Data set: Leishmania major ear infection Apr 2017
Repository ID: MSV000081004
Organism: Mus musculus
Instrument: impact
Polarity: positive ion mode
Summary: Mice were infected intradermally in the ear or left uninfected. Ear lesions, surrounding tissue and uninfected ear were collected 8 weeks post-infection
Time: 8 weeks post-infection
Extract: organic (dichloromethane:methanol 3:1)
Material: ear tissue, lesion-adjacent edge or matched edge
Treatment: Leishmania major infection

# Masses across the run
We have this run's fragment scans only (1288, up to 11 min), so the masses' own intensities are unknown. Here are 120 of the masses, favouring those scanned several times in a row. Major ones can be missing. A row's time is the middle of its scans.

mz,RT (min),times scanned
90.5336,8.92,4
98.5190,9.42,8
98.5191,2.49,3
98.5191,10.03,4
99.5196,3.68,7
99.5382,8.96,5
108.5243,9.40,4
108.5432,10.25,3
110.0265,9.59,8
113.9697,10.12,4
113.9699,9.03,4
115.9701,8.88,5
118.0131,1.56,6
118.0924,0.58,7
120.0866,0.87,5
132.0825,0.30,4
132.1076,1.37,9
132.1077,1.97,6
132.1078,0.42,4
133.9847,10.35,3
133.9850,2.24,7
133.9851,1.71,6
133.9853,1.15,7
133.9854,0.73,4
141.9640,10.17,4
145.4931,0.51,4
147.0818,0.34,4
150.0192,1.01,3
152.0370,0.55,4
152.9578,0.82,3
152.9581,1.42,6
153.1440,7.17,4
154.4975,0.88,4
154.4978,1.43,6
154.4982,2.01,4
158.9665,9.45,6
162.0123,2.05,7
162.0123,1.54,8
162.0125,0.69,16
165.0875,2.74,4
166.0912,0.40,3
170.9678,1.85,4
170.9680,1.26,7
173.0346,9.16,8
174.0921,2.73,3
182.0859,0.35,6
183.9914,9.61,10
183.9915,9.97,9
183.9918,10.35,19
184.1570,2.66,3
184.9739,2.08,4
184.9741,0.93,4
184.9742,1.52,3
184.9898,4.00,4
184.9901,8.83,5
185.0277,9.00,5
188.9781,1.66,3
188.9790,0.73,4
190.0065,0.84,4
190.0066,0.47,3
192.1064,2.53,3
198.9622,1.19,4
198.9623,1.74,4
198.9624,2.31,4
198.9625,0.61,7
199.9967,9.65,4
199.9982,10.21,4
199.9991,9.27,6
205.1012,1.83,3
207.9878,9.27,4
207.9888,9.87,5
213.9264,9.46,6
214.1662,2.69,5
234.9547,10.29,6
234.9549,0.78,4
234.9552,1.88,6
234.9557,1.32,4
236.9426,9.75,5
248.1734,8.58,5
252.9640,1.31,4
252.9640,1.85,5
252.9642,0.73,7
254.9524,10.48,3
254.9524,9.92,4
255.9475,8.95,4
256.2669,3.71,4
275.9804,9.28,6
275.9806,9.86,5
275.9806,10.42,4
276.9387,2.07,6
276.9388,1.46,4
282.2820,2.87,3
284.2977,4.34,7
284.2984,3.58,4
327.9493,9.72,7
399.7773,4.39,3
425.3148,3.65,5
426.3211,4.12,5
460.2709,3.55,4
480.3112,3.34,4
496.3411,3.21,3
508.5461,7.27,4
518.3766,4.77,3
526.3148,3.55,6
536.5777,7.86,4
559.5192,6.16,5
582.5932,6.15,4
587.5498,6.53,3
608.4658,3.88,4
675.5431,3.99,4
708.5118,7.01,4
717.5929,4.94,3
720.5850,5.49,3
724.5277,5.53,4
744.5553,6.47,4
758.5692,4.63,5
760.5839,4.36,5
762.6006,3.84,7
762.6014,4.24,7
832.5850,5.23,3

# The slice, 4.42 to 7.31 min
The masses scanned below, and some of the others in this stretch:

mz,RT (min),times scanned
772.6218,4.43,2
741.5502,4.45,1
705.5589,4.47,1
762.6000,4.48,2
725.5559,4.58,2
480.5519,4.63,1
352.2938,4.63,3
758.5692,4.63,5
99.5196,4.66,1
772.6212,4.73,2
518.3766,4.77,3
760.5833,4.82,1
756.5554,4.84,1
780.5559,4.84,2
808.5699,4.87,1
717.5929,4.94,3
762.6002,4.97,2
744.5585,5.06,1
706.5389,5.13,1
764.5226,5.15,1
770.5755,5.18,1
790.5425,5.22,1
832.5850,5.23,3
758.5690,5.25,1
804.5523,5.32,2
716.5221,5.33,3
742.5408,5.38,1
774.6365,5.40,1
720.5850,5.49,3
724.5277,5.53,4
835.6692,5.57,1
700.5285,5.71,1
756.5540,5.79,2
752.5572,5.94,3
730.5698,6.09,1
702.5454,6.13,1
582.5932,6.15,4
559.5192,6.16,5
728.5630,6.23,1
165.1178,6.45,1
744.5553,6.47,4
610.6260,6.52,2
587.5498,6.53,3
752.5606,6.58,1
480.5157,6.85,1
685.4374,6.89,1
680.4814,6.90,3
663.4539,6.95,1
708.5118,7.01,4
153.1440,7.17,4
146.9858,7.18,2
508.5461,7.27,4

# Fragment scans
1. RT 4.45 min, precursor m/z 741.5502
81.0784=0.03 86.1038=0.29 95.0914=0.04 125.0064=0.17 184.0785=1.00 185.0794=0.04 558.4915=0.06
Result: Ion formula probably C39H79N2NaO7P+. Estimated probability 0.58.

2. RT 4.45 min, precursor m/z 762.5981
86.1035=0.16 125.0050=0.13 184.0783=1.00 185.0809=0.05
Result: Ion formula probably C42H83NO8P+. The selected precursor is its M+2 isotope peak.

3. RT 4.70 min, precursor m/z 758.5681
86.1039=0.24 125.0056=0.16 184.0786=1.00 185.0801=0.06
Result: Ion formula C42H81NO8P+; adduct and structure open. A better scan would help confirm this. Much of the strong signal is not assigned to this ion.

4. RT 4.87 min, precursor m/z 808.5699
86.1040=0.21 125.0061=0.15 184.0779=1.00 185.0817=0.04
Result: [M+H]+ of C42H82NO11P; probably CCCCCCCCCCCCCCCC(=O)OCC(COP(=O)([O-])OCC[N+](C)(C)C)OC(=O)CCCCCCCC1OOC(CCCCCCCC)O1 or a near isomer. Estimated probability 0.70. Likely class: Glycerophospholipids.

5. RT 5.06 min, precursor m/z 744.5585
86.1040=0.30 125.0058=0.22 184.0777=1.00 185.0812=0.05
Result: Likely formula C41H78NO8P ([M+H]+, ion C41H79NO8P+). A better scan would help confirm this. Estimated probability 0.89.

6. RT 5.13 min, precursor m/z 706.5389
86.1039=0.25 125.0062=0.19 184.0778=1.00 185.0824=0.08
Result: [M+H]+ of PC 30:0, C38H76NO8P. Estimated probability 1.00.

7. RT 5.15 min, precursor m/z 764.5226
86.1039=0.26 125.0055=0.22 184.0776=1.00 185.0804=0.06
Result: Likely formula C43H74NO8P ([M+H]+, ion C43H75NO8P+). A better scan would help confirm this. Estimated probability 0.74.

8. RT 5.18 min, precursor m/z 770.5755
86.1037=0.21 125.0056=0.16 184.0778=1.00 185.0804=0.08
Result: Likely formula C43H80NO8P ([M+H]+, ion C43H81NO8P+). Estimated probability 0.91.

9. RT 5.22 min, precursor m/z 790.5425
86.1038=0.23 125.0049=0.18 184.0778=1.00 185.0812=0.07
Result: Ion formula probably C45H77NO8P+.

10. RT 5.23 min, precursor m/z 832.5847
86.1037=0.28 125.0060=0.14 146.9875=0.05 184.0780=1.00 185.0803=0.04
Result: Likely formula C48H82NO8P ([M+H]+, ion C48H83NO8P+). Estimated probability 0.94.

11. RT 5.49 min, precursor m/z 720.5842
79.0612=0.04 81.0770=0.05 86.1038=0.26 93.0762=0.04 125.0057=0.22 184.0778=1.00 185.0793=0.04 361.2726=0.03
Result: Likely formula C40H82NO7P ([M+H]+, ion C40H83NO7P+). Estimated probability 0.80.

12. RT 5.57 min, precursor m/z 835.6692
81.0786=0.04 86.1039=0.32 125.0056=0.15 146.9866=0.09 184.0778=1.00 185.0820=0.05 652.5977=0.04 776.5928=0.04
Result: Likely formula C49H91N2O6P ([M+H]+, ion C49H92N2O6P+). Estimated probability 0.89.

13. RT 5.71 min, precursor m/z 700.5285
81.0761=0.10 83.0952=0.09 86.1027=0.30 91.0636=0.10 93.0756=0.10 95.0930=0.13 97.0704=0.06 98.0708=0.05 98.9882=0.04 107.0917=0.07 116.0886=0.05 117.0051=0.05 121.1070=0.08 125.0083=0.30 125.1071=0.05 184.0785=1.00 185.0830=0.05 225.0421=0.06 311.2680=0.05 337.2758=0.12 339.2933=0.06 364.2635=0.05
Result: Ion formula probably C39H75NO7P+. Much of the strong signal is not assigned to this ion.

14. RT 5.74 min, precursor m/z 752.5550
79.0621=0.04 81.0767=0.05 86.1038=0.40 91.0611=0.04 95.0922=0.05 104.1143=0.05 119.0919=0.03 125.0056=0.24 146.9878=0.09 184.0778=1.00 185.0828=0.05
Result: Ion formula probably C43H79NO7P+. Estimated probability 0.75.

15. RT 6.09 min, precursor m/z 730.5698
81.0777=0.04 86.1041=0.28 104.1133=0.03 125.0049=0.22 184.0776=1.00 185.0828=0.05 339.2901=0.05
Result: Ion formula probably C41H81NO7P+.

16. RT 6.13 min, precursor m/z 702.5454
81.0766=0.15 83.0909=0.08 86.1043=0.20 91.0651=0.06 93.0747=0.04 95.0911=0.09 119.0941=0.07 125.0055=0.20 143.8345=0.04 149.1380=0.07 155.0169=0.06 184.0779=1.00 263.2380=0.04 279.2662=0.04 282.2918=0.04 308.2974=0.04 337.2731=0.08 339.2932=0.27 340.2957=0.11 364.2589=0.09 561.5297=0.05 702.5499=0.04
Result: Ion formula probably C39H77NO7P+. Estimated probability 0.75.

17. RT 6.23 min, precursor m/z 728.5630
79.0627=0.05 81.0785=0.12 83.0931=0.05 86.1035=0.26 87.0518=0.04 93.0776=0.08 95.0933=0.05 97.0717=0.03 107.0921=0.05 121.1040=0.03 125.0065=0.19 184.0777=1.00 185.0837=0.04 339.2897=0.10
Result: Ion formula probably C41H79NO7P+. Estimated probability 0.75.

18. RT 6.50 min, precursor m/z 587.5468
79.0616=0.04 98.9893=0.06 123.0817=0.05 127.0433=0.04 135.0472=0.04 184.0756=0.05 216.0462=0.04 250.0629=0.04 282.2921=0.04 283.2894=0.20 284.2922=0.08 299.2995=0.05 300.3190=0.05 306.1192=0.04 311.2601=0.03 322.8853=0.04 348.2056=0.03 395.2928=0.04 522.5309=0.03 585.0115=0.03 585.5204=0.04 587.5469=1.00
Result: Ion formula probably C36H72N2NaO2+. Another ion of the same compound would help confirm this.

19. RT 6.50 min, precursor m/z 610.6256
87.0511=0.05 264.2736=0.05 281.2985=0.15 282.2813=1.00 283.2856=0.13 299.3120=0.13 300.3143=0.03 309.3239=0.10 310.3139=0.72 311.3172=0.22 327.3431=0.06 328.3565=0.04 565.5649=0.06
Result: Tentative formulas, best first: C38H80N3O2+ 0.22.

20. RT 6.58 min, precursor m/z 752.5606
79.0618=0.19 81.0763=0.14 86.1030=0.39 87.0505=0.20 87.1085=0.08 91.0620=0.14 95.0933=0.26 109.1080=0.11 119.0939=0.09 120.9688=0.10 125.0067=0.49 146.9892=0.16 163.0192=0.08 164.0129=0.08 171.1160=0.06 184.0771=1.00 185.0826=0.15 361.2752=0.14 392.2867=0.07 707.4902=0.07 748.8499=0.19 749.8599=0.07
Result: Ion formula probably C43H79NO7P+.

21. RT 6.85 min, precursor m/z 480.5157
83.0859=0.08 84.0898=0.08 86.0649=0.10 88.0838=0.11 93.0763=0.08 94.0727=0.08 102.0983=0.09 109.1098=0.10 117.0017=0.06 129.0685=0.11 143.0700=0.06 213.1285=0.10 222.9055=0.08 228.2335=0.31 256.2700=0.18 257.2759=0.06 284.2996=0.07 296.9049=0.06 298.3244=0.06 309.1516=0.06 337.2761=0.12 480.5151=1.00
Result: Ion formula probably C32H66NO+. A better scan would help confirm this.

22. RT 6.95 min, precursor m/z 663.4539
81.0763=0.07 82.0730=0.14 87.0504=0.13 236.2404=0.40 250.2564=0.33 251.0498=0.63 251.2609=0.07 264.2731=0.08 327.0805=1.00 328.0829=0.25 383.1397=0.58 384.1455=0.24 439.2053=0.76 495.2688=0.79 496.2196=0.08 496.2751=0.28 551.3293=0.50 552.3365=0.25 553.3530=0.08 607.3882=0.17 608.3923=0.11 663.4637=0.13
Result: Likely Tris(2,4-di-tert-butylphenyl)phosphate, CC(C)(C)c1ccc(OP(=O)(Oc2ccc(C(C)(C)C)cc2C(C)(C)C)Oc2ccc(C(C)(C)C)cc2C(C)(C)C)c(C(C)(C)C)c1 (C42H63O4P, [M+H]+). Estimated probability 0.79. Likely class: Organic phosphoric acids and derivatives.
Structure candidates for C42H63O4P [M+H]+, most likely first:
  Tris(2,4-di-tert-butylphenyl)phosphate, CC(C)(C)c1ccc(OP(=O)(Oc2ccc(C(C)(C)C)cc2C(C)(C)C)Oc2ccc(C(C)(C)C)cc2C(C)(C)C)c(C(C)(C)C)c1 0.79
  not listed 0.21

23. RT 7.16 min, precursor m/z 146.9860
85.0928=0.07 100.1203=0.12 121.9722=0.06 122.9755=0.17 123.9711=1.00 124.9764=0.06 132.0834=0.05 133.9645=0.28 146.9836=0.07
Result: Reads as inorganic or metal-containing ion. A better scan would help confirm this. Estimated probability 0.72.

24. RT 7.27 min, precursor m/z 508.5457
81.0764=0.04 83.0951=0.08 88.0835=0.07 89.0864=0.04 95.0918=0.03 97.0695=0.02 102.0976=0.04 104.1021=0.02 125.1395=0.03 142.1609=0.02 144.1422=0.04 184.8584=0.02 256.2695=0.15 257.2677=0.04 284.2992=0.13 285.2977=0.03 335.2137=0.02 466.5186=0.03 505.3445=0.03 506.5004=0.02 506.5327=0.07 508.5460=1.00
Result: Ion formula probably C34H70NO+. A better scan would help confirm this.

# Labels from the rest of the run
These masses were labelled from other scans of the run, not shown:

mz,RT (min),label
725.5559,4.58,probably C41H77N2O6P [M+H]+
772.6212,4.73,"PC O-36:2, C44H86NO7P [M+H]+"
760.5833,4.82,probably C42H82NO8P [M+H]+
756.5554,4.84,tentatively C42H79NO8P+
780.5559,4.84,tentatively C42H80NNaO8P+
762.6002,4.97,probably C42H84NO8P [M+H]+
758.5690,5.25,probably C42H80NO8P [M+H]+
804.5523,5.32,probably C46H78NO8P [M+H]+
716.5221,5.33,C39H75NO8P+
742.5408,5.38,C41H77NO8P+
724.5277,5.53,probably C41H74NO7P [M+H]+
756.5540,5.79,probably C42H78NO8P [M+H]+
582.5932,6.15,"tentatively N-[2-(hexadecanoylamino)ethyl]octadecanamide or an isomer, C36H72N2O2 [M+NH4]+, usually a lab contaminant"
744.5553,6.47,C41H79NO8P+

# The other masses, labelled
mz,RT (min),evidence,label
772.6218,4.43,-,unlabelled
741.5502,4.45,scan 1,tentatively C39H79N2NaO7P+
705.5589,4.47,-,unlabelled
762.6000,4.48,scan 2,perhaps an isotope peak of C42H83NO8P+
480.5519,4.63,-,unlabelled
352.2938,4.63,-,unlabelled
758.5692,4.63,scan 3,probably C42H81NO8P+ (the spectrum may be mixed)
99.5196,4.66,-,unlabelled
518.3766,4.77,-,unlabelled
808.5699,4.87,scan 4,"likely CCCCCCCCCCCCCCCC(=O)OCC(COP(=O)([O-])OCC[N+](C)(C)C)OC(=O)CCCCCCCC1OOC(CCCCCCCC)O1 or an isomer, C42H82NO11P [M+H]+"
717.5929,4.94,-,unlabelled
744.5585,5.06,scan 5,probably C41H78NO8P [M+H]+
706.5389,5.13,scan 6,"PC 30:0, C38H76NO8P [M+H]+"
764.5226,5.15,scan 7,probably C43H74NO8P [M+H]+
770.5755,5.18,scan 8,probably C43H80NO8P [M+H]+
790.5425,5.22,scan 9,tentatively C45H77NO8P+
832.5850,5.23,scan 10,probably C48H82NO8P [M+H]+
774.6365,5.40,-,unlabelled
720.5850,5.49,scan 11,probably C40H82NO7P [M+H]+
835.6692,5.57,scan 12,probably C49H91N2O6P [M+H]+
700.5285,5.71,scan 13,tentatively C39H75NO7P+ (the spectrum may be mixed)
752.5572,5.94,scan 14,tentatively C43H79NO7P+
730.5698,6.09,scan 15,tentatively C41H81NO7P+
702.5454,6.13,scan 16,tentatively C39H77NO7P+
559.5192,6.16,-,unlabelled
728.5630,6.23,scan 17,tentatively C41H79NO7P+
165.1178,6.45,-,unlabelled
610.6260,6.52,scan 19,unlabelled
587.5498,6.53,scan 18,tentatively C36H72N2NaO2+
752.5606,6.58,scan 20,tentatively C43H79NO7P+
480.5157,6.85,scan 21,tentatively C32H66NO+
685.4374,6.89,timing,"probably [M+Na]+ of the molecule that gives 663.4539 (likely Tris(2,4-di-tert-butylphenyl)phosphate), usually a lab contaminant"
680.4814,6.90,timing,"probably [M+NH4]+ of the molecule that gives 663.4539 (likely Tris(2,4-di-tert-butylphenyl)phosphate), usually a lab contaminant"
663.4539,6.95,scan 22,"likely Tris(2,4-di-tert-butylphenyl)phosphate, C42H63O4P [M+H]+, usually a lab contaminant"
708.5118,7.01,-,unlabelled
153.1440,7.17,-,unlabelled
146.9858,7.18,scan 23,probably an inorganic or metal-containing ion
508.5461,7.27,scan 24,tentatively C34H70NO+

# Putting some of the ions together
- At 6.95 min, 3 masses probably come from one molecule, likely Tris(2,4-di-tert-butylphenyl)phosphate (C42H63O4P), usually a lab contaminant: 663.4539 [M+H]+, 685.4374 [M+Na]+ and 680.4814 [M+NH4]+.